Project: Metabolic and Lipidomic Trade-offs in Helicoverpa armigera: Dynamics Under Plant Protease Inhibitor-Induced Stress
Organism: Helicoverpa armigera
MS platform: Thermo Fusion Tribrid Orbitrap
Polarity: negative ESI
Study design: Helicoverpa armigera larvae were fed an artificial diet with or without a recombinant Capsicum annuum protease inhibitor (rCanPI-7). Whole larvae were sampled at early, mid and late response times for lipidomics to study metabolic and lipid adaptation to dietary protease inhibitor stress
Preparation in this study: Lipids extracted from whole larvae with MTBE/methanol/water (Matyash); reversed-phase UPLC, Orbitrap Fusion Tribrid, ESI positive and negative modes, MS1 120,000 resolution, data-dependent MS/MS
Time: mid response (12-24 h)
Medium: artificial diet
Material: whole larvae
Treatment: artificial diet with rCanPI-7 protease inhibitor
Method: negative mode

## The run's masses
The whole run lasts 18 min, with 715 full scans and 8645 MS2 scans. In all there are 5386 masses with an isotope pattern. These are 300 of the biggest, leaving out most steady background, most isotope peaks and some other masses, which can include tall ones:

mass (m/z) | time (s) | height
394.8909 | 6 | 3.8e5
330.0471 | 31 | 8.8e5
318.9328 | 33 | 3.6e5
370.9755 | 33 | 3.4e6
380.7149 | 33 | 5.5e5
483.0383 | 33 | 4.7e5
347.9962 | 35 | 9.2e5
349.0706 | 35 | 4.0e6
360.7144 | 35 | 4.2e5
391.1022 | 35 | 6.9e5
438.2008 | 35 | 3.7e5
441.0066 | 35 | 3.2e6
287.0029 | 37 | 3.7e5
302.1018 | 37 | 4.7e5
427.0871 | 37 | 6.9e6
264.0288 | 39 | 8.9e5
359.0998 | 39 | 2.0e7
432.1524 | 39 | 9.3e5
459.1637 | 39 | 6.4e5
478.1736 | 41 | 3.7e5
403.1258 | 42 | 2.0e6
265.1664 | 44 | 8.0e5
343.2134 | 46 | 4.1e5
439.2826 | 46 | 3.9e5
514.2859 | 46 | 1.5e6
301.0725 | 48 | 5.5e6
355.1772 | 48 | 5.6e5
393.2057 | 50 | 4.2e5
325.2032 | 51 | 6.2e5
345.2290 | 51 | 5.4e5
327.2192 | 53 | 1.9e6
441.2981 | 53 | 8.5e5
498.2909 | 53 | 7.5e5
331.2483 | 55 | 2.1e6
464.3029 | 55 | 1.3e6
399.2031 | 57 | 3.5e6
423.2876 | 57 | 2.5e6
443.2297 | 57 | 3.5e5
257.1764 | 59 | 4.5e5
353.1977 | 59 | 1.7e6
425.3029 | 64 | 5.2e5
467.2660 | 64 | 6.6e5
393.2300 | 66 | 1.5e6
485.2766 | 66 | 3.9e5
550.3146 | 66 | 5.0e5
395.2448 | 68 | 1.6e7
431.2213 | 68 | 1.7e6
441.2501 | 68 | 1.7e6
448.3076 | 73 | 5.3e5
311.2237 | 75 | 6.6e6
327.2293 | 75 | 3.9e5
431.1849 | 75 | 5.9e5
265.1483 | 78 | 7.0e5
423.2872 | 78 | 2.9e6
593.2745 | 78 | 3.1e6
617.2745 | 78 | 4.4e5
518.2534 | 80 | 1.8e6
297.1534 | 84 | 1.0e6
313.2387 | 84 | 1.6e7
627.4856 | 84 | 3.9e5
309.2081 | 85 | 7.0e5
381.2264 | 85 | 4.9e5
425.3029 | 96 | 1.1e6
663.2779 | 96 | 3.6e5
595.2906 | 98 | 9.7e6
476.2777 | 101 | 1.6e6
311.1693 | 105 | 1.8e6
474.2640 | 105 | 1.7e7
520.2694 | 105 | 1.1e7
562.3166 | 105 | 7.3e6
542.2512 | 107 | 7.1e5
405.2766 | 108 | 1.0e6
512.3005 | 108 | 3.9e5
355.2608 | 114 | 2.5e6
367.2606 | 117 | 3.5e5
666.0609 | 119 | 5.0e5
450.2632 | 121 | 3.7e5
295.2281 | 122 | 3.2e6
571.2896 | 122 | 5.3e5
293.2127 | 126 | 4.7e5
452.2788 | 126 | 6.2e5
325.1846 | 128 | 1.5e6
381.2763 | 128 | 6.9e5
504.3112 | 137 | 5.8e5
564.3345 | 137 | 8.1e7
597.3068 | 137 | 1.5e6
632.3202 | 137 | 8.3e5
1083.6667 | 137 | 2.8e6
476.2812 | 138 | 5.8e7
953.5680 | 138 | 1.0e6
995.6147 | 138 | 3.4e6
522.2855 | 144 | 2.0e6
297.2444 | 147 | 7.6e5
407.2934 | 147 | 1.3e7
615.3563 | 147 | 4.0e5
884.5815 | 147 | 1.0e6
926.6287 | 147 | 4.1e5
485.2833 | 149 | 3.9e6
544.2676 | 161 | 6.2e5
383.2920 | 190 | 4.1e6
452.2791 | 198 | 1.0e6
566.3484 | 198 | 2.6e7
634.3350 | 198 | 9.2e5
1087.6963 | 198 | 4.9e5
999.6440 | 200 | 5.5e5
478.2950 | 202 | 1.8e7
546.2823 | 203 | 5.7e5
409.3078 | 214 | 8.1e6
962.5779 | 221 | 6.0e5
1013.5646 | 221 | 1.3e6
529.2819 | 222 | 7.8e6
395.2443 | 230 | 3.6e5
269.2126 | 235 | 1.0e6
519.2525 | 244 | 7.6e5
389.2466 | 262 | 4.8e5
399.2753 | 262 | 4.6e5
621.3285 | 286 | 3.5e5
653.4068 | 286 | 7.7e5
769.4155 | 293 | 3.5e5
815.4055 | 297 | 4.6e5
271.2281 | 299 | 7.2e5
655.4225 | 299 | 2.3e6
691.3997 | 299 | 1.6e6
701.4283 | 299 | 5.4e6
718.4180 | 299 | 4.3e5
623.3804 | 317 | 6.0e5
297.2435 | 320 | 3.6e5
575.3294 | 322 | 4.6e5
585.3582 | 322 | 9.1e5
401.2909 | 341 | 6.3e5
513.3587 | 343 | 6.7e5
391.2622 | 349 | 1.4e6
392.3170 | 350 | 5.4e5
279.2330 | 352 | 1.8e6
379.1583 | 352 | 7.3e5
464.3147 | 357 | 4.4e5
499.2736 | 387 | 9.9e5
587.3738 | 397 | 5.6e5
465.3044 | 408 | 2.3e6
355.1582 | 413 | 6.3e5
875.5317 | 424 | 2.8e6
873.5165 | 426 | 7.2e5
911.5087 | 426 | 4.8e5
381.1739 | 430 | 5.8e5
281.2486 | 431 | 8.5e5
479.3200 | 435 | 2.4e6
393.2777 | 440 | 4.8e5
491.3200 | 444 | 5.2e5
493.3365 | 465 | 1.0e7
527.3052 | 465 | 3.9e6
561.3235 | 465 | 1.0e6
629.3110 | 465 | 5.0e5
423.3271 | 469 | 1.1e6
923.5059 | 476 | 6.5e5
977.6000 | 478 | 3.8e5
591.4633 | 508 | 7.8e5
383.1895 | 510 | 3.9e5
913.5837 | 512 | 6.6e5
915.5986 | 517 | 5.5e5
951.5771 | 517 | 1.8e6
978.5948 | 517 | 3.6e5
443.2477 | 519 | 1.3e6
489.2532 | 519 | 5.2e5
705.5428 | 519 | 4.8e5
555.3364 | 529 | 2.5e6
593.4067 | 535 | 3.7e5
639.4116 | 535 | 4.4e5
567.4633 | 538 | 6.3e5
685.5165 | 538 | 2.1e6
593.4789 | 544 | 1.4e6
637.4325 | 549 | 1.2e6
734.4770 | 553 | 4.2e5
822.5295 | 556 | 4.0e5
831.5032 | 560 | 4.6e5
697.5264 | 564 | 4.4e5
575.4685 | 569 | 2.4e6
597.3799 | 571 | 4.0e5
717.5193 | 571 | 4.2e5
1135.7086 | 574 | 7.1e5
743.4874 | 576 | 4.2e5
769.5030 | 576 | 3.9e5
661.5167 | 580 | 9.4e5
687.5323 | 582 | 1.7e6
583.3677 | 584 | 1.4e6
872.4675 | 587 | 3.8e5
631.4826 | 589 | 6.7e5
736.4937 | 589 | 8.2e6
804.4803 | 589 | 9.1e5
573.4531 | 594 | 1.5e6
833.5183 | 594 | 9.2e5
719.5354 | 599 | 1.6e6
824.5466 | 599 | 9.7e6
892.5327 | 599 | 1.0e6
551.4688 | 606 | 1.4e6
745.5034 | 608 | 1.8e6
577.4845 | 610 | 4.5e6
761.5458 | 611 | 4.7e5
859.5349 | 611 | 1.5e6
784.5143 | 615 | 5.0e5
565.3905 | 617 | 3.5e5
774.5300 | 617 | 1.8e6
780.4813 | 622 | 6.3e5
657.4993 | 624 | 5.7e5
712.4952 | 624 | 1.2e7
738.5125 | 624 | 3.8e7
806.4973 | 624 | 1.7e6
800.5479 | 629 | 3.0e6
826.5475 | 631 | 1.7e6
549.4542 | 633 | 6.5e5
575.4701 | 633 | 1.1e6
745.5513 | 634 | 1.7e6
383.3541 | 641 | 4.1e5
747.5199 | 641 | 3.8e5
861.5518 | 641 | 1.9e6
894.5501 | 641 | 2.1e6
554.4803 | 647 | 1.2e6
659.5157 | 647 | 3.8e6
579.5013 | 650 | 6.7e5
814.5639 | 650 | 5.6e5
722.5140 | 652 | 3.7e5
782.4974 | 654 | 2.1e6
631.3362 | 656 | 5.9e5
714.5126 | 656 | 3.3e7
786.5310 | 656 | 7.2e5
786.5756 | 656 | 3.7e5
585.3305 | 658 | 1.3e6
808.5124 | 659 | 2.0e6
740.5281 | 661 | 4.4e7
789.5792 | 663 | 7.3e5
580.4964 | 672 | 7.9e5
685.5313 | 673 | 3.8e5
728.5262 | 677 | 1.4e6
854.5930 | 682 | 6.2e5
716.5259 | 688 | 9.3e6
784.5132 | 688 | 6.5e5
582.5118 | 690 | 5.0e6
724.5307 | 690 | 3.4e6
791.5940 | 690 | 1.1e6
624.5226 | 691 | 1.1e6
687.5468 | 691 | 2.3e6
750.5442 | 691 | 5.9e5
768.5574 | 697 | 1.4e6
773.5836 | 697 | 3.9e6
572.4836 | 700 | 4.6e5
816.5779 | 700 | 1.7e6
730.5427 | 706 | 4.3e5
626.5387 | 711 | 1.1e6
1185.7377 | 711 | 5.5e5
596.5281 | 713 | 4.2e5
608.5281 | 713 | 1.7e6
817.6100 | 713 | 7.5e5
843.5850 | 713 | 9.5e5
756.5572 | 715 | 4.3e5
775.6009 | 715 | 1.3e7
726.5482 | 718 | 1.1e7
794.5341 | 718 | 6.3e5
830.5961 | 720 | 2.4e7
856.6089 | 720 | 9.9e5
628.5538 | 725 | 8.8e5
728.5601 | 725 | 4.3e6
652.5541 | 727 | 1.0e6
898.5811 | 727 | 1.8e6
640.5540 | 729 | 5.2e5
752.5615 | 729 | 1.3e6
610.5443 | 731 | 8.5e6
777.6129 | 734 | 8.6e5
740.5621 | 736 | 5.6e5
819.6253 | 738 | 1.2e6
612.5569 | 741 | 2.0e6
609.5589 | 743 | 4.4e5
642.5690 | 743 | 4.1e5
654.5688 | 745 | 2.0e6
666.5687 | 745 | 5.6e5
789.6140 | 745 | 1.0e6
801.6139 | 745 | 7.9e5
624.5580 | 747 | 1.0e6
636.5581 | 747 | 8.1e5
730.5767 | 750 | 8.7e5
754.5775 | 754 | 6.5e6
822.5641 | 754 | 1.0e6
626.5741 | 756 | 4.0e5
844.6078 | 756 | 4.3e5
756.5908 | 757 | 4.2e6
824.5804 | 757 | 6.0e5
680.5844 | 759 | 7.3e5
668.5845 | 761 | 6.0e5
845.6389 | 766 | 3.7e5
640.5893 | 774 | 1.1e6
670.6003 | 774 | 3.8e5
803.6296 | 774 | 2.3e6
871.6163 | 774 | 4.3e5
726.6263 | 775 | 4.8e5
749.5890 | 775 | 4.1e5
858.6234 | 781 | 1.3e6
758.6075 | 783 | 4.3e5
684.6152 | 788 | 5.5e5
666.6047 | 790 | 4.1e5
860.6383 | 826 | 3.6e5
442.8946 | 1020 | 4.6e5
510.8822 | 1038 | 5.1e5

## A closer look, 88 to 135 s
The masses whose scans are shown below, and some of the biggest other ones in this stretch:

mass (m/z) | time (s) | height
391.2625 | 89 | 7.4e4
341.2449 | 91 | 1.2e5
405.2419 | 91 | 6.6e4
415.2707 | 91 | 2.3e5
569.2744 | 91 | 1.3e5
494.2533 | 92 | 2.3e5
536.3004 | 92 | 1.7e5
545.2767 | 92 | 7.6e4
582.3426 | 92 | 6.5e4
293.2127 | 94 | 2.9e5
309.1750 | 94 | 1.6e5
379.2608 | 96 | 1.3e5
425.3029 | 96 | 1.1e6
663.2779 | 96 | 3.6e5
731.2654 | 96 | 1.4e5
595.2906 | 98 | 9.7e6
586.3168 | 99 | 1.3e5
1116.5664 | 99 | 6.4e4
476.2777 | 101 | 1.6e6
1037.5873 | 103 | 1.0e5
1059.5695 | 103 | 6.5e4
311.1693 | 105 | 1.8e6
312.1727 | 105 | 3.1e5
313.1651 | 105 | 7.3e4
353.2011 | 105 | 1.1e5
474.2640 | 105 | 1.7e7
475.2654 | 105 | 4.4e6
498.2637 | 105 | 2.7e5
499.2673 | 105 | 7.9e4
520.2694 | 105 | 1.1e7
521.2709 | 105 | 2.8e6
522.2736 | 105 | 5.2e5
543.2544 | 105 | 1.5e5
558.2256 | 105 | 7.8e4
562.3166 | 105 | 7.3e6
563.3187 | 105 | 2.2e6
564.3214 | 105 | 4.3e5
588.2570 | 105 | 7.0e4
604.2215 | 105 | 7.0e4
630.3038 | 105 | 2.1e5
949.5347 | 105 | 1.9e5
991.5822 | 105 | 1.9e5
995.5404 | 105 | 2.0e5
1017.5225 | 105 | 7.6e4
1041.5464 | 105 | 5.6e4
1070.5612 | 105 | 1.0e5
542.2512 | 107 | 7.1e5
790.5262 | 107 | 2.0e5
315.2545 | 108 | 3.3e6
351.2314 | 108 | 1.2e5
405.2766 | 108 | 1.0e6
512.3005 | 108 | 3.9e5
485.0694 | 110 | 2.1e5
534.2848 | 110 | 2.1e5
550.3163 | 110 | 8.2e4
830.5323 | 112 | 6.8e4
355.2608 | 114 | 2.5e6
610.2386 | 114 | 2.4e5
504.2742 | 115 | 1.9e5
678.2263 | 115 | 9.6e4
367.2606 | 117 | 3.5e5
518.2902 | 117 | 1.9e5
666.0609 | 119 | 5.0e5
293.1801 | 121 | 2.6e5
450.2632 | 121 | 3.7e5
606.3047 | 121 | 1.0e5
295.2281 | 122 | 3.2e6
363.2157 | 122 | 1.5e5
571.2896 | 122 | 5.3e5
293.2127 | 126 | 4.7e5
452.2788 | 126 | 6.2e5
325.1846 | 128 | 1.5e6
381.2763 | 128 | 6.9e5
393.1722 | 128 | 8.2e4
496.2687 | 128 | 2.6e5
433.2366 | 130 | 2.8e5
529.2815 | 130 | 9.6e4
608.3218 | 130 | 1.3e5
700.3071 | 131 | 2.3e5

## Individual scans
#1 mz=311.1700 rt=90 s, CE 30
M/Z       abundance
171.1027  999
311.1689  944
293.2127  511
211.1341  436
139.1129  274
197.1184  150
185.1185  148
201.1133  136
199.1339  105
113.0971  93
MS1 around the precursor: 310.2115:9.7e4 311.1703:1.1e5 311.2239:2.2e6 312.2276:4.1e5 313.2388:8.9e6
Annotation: Best ion formula, uncertain: C17H27O3S-. The spectrum may be mixed.
Annotated peaks: 113.0971 C7H13O-; 139.1129 C9H15O-; 171.1027 C9H15O3-; 185.1185 C10H17O3-; 197.1184 C11H17O3-; 199.1339 C11H19O3-; 211.1341 C12H19O3-; 311.1689 C17H27O3S- (precursor)

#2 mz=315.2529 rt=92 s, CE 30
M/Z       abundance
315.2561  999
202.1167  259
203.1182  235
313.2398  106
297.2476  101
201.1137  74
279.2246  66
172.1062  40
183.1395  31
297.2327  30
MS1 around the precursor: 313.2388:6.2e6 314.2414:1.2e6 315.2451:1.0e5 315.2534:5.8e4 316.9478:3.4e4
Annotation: Ion formula C18H35O4-; adduct and structure open. A better scan would help confirm this. The spectrum may be mixed.

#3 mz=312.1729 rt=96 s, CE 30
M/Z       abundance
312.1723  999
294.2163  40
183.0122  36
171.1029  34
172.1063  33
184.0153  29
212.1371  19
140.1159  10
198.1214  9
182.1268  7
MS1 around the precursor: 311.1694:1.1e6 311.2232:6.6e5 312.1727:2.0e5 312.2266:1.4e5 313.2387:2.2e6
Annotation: Best ion formula, uncertain: C17H27O3S-. The selected precursor is its M+1 isotope peak.

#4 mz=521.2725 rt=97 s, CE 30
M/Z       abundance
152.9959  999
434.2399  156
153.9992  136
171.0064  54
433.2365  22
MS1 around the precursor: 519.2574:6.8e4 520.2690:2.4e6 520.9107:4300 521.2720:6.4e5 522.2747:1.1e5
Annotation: Ion formula C24H43NO9P-; adduct and structure open. Likely class: Glycerophospholipids. The selected precursor is its M+1 isotope peak.

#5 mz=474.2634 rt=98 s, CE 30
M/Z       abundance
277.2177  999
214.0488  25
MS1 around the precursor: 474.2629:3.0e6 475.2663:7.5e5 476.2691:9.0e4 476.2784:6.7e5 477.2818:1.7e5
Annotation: Probably LPE 18:3, C23H42NO7P, as [M-H]-.
Annotated peaks: 277.2177 C18H29O2-

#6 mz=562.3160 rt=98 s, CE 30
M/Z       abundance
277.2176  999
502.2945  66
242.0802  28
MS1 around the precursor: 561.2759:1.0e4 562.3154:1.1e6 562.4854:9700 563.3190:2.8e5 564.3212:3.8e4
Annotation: C27H49NO9P-; most likely C26H48NO7P as [M+HCOO]-. No structure assigned. Likely class: Glycerophospholipids.
Annotated peaks: 277.2176 C18H29O2-; 502.2945 C25H45NO7P-

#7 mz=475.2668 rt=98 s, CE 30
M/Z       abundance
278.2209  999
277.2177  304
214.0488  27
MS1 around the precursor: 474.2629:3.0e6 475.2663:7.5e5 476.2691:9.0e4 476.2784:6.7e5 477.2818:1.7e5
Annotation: Ion formula C23H41NO7P-; adduct and structure open. The selected precursor is its M+1 isotope peak.

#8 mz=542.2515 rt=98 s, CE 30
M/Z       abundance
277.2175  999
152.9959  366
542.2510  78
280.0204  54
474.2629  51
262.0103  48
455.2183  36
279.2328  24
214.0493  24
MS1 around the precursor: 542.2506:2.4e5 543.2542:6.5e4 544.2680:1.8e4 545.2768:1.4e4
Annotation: Comes out with scan 5, and together they fit one molecule, C23H42NO7P, as [M-H]- there and [M-H+HCOONa]- here. Probably LPE 18:3, C23H42NO7P, as [M-H+HCOONa]-. This ion alone may not settle the call.
Annotated peaks: 262.0103 C6H10NNaO7P-; 277.2175 C18H29O2-; 280.0204 C6H12NNaO8P-; 474.2629 C23H41NO7P-; 542.2510 C24H42NNaO9P- (precursor)

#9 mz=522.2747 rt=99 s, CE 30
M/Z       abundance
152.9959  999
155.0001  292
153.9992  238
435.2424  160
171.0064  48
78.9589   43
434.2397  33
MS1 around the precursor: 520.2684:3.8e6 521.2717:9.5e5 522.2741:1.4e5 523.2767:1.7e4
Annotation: Best ion formula, uncertain: C24H43NO9P-. The selected precursor is its M+2 isotope peak.

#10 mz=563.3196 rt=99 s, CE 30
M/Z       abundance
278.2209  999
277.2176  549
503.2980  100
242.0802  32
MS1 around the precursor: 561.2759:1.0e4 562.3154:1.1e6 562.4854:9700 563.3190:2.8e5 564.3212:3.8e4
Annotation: Ion formula C27H49NO9P-; adduct and structure open. The selected precursor is its M+1 isotope peak.

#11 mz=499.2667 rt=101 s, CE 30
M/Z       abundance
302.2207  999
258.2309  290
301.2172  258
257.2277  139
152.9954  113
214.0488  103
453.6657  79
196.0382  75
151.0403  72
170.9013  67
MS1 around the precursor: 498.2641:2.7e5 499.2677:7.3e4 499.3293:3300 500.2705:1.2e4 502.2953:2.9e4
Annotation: Ion formula C25H41NO7P-; adduct and structure open. The selected precursor is its M+1 isotope peak.

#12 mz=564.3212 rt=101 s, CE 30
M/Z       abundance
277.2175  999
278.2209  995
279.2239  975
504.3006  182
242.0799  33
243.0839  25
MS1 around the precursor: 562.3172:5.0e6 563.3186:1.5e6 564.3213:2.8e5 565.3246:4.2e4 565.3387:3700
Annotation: Tentatively the lipid LPC 18:3 (C26H48NO7P, [M+HCOO]-). The selected precursor is its M+2 isotope peak.

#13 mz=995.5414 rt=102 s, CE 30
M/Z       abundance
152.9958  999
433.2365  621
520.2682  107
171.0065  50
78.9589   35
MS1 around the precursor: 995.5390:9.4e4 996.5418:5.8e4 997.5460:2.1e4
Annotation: Best ion formula, uncertain: C47H85N2O16P2-. This ion alone may not settle the call.
Annotated peaks: 152.9958 C3H6O5P-; 171.0065 C3H8O6P-

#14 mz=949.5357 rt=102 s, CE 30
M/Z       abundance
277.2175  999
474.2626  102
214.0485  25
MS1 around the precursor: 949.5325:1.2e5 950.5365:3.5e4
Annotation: Elutes with scan 5, and the two masses fit one molecule, C23H42NO7P, as [M-H]- there and [2M-H]- here. So this ion is probably C46H83N2O14P2-.
Annotated peaks: 277.2175 C18H29O2-

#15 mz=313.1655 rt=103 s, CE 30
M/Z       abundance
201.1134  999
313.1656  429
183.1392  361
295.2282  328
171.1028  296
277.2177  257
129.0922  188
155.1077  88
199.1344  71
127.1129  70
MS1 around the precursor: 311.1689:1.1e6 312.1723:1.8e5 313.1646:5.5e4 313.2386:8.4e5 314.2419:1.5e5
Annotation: Best ion formula, uncertain: C16H25O6-. The spectrum may be mixed.
Annotated peaks: 127.1129 C8H15O-; 129.0922 C7H13O2-; 155.1077 C9H15O2-; 171.1028 C9H15O3-; 183.1392 C11H19O2-; 199.1344 C11H19O3-; 201.1134 C10H17O4-; 313.1656 C16H25O6- (precursor)

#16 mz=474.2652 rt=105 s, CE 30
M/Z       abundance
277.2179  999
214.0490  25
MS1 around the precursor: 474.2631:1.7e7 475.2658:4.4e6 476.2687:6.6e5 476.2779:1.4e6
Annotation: Probably LPE 18:3, C23H42NO7P, as [M-H]-.
Annotated peaks: 277.2179 C18H29O2-

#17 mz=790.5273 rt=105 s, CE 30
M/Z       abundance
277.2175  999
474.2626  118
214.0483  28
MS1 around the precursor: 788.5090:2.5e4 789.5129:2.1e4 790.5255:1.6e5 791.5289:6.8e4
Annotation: Best ion formula, uncertain: C41H77NO11P-. A better scan would help confirm this.
Annotated peaks: 277.2175 C18H29O2-; 474.2626 C23H41NO7P-

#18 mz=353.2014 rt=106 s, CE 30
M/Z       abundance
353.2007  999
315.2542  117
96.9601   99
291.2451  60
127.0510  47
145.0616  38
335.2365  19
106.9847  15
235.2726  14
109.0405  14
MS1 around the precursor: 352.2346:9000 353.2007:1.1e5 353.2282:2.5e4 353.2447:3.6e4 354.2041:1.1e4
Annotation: Not annotated.

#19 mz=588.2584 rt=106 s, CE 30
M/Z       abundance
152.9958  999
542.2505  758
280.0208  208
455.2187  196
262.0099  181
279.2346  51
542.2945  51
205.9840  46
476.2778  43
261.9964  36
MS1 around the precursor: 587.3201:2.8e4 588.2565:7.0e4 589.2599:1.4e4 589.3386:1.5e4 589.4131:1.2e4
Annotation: Appears at about the same time as scan 5, and the two masses fit one molecule, C23H42NO7P, as [M-H]- there and [M+CF3COO]- here. From this scan alone: Best ion formula, uncertain: C25H44NNaO11P-. This ion alone may not settle the call.
Annotated peaks: 205.9840 C3H6NNaO6P-; 262.0099 C6H10NNaO7P-; 280.0208 C6H12NNaO8P-; 542.2505 C24H42NNaO9P-

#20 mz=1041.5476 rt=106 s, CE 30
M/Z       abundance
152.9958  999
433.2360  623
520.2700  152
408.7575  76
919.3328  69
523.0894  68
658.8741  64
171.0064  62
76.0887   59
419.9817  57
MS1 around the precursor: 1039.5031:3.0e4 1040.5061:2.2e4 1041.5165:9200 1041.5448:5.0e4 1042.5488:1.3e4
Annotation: Best ion formula, uncertain: C48H87N2O18P2-.
Annotated peaks: 152.9958 C3H6O5P-; 171.0064 C3H8O6P-

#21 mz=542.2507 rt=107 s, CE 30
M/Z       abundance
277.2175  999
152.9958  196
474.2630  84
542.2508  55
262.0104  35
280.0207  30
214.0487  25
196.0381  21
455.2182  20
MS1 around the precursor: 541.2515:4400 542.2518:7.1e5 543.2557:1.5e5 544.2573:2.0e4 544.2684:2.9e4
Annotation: Comes out with scan 5, and the two masses fit one molecule, C23H42NO7P, as [M-H]- there and [M-H+HCOONa]- here. Probably LPE 18:3, C23H42NO7P, as [M-H+HCOONa]-. This ion alone may not settle the call.
Annotated peaks: 277.2175 C18H29O2-; 474.2630 C23H41NO7P-; 542.2508 C24H42NNaO9P- (precursor)

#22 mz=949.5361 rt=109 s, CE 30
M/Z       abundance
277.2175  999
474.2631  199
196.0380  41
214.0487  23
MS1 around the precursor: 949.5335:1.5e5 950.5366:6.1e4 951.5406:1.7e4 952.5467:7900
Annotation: Elutes with scan 5, and together they fit one molecule, C23H42NO7P, as [M-H]- there and [2M-H]- here. The ion is then C46H83N2O14P2-.
Annotated peaks: 196.0380 C5H11NO5P-; 277.2175 C18H29O2-

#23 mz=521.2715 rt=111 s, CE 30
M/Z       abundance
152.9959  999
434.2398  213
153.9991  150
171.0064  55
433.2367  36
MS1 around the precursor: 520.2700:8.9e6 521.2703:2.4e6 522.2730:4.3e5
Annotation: Ion formula C24H43NO9P-; adduct and structure open. The selected precursor is its M+1 isotope peak.

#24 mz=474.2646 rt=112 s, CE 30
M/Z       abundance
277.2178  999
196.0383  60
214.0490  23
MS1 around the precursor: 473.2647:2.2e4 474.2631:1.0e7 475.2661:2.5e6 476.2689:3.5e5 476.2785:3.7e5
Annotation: Tentatively the lipid LPE 18:3 (C23H42NO7P, [M-H]-).
Annotated peaks: 196.0383 C5H11NO5P-; 277.2178 C18H29O2-

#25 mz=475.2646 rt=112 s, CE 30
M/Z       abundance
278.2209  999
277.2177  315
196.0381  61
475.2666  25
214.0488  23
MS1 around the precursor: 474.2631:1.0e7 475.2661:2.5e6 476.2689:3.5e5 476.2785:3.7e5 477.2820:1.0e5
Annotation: Ion formula C23H41NO7P-; adduct and structure open. The selected precursor is its M+1 isotope peak.

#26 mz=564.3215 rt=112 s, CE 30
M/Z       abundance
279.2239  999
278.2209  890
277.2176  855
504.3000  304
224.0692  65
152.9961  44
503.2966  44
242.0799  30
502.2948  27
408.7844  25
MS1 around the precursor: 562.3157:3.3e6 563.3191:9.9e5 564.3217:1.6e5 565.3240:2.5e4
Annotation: Tentatively the lipid LPC 18:3 (C26H48NO7P, [M+HCOO]-). The selected precursor is its M+2 isotope peak.

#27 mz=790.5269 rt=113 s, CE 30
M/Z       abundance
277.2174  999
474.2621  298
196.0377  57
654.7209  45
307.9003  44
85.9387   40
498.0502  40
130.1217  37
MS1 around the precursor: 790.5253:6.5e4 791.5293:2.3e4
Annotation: Best ion formula, uncertain: C41H77NO11P-. A better scan would help confirm this.
Annotated peaks: 196.0377 C5H11NO5P-; 277.2174 C18H29O2-; 474.2621 C23H41NO7P-

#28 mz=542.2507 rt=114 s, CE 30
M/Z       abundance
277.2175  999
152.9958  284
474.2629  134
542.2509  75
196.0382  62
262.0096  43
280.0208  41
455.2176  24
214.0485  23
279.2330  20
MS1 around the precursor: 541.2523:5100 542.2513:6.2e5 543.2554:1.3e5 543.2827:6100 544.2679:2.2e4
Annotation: This mass peaks at the same time as that of scan 5, and together they fit one molecule, C23H42NO7P, as [M-H]- there and [M-H+HCOONa]- here. Probably LPE 18:3, C23H42NO7P, as [M-H+HCOONa]-. This ion alone may not settle the call.
Annotated peaks: 262.0096 C6H10NNaO7P-; 277.2175 C18H29O2-; 280.0208 C6H12NNaO8P-; 542.2509 C24H42NNaO9P- (precursor)

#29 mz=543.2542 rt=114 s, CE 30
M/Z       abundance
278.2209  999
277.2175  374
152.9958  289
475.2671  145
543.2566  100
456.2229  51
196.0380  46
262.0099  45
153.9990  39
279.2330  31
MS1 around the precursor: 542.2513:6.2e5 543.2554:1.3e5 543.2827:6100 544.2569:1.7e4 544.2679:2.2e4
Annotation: No annotation.

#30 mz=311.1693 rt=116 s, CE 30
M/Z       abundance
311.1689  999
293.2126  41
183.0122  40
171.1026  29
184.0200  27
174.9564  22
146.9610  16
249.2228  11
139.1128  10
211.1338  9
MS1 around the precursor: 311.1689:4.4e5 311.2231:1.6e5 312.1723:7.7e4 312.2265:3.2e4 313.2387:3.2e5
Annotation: Ion formula C17H27O3S-; adduct and structure open.
Annotated peaks: 139.1128 C9H15O-; 171.1026 C9H15O3-; 183.0122 C8H7O3S-; 184.0200 C8H8O3S-•; 211.1338 C12H19O3-; 311.1689 C17H27O3S- (precursor)

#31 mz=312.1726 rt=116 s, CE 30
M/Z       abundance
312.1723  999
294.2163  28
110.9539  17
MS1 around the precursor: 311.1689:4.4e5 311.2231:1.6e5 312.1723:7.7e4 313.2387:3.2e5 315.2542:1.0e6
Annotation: Ion formula C17H27O3S-; adduct and structure open. The selected precursor is its M+1 isotope peak.

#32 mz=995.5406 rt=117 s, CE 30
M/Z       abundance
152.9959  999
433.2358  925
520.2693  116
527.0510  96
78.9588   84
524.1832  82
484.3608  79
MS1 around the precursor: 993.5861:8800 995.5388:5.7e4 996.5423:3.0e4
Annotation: Appears at about the same time as scan 20, and the two masses fit one molecule, C47H86N2O16P2, as [M+HCOO]- there and [M-H]- here. That would make the ion C47H85N2O16P2-.
Annotated peaks: 78.9588 O3P-; 152.9959 C3H6O5P-

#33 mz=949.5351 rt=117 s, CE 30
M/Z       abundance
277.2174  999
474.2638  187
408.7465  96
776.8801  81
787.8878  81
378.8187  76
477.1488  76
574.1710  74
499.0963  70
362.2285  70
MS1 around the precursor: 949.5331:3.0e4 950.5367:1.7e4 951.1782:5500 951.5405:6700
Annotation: This mass peaks at the same time as that of scan 5, and the two masses fit one molecule, C23H42NO7P, as [M-H]- there and [2M-H]- here. Probably LPE 18:3, C23H42NO7P, as [2M-H]-. This ion alone may not settle the call.
Annotated peaks: 277.2174 C18H29O2-

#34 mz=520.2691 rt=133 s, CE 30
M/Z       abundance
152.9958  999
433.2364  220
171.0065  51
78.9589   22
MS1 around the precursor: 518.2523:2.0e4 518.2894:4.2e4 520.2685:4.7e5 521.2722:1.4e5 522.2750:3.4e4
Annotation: This mass peaks at the same time as that of scan 5, and the two masses fit one molecule, C23H42NO7P, as [M-H]- there and [M+HCOO]- here. Without that clue: C24H44NO9P, seen as [M-H]-: LPS 18:2.
Annotated peaks: 78.9589 O3P-; 152.9958 C3H6O5P-; 171.0065 C3H8O6P-; 433.2364 C21H38O7P-

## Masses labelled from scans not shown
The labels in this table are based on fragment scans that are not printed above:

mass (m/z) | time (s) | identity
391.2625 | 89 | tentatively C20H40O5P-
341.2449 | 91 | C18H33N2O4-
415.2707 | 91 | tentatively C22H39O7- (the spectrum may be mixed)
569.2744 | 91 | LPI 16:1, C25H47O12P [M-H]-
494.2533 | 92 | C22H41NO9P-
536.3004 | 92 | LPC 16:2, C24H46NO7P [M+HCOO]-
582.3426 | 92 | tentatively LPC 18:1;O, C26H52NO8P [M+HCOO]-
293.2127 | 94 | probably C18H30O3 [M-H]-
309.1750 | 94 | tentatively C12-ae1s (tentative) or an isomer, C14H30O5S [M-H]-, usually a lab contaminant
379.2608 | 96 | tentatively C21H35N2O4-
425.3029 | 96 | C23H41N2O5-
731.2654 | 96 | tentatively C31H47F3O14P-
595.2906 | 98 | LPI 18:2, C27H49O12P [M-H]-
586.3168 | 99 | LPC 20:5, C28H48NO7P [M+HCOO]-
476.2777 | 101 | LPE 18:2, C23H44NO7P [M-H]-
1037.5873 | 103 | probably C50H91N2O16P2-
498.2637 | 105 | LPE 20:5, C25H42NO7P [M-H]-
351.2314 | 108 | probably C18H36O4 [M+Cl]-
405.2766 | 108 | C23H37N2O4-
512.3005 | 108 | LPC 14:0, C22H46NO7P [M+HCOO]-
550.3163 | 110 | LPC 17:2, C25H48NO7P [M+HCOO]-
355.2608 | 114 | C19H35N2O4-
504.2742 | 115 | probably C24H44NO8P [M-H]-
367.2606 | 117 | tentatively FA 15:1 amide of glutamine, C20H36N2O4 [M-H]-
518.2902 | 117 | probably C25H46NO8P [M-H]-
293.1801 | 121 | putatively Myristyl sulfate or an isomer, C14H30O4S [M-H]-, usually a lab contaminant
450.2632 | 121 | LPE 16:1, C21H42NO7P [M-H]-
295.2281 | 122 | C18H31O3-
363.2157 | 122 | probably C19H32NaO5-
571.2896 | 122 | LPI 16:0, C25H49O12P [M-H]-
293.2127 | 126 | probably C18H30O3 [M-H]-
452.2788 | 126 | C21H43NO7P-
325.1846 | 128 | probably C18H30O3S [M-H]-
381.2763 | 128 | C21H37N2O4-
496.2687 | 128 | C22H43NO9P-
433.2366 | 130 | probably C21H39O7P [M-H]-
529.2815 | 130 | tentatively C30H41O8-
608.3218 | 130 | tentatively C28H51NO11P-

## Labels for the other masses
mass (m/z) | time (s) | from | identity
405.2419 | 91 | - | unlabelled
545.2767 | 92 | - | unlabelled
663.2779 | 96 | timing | probably [M-H+HCOONa]- of the molecule that gives 595.2906 (LPI 18:2)
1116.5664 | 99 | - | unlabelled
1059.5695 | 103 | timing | probably [M-H+HCOONa]- of the molecule that gives 1037.5873 (C49H90N2O14P2)
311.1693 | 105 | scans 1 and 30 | tentatively C17H27O3S- (the spectrum may be mixed)
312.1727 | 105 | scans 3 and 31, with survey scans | probably an isotope peak of 311.1693
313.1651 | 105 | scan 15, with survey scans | probably an isotope peak of 311.1693, and not the ion that its scan alone suggests
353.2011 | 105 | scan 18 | unlabelled
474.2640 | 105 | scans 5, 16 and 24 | likely LPE 18:3, C23H42NO7P [M-H]-
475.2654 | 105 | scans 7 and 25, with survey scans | probably an isotope peak of 474.2640
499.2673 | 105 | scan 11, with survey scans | probably an isotope peak of 498.2637
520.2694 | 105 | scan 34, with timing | putatively LPS 18:2, C24H44NO9P [M-H]-, though it may just be [M+HCOO]- of the molecule that gives 474.2640 (likely LPE 18:3)
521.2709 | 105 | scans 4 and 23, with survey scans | probably an isotope peak of 520.2694
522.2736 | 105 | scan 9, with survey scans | probably an isotope peak of 520.2694
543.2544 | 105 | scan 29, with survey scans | probably an isotope peak of 542.2512
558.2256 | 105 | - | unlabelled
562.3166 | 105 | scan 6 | probably C26H48NO7P [M+HCOO]-
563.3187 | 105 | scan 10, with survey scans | probably an isotope peak of 562.3166
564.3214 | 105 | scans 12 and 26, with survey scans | probably an isotope peak of 562.3166
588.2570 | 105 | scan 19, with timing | tentatively C25H44NNaO11P-, though it may just be [M+CF3COO]- of the molecule that gives 474.2640 (likely LPE 18:3)
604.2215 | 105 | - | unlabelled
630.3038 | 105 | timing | probably [M+HCOO+HCOONa]- of the molecule that gives 562.3166 (C26H48NO7P)
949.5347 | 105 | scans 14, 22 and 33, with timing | probably [2M-H]- of the molecule that gives 474.2640 (likely LPE 18:3)
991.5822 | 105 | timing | probably [M-H]- of the molecule that gives 1037.5873 (C49H90N2O14P2)
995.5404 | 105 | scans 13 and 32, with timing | probably [M-H]- of the molecule that gives 1041.5464 (tentatively C47H86N2O16P2)
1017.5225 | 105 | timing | probably [M+Na-2H]- of the molecule that gives 1041.5464 (tentatively C47H86N2O16P2)
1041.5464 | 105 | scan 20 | tentatively C48H87N2O18P2-, which with 995.5404 and 1017.5225 fits [M+HCOO]- of C47H86N2O16P2
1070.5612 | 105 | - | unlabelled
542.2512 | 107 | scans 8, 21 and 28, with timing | probably [M-H+HCOONa]- of the molecule that gives 474.2640 (likely LPE 18:3)
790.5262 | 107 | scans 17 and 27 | tentatively C41H77NO11P-
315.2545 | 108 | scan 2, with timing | probably [M-H]- of the molecule that gives 351.2314 (C18H36O4)
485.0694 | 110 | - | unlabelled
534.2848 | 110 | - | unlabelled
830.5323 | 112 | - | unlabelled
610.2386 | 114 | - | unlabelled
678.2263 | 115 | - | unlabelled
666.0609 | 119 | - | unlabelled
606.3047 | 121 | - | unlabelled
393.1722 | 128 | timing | probably [M-H+HCOONa]- of the molecule that gives 325.1846 (C18H30O3S)
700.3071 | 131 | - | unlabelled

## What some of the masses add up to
- At 98 s, 2 masses probably come from one molecule, LPI 18:2 (C27H49O12P): 595.2906 [M-H]- and 663.2779 [M-H+HCOONa]-.
- At 103 s, 3 masses probably come from one molecule, C49H90N2O14P2: 1037.5873 [M+HCOO]-, 991.5822 [M-H]- and 1059.5695 [M-H+HCOONa]-.
- At 105 s, 3 masses probably come from one molecule, likely LPE 18:3 (C23H42NO7P): 474.2640 [M-H]-, 542.2512 [M-H+HCOONa]- and 949.5347 [2M-H]-.
- At 105 s, 2 masses probably come from one molecule, C26H48NO7P: 562.3166 [M+HCOO]- and 630.3038 [M+HCOO+HCOONa]-.
- At 105 s, 3 masses probably come from one molecule, C47H86N2O16P2: 1041.5464 [M+HCOO]-, 995.5404 [M-H]- and 1017.5225 [M+Na-2H]-.
- At 108 s, 2 masses probably come from one molecule, C18H36O4: 351.2314 [M+Cl]- and 315.2545 [M-H]-.
- At 128 s, 2 masses probably come from one molecule, C18H30O3S: 325.1846 [M-H]- and 393.1722 [M-H+HCOONa]-.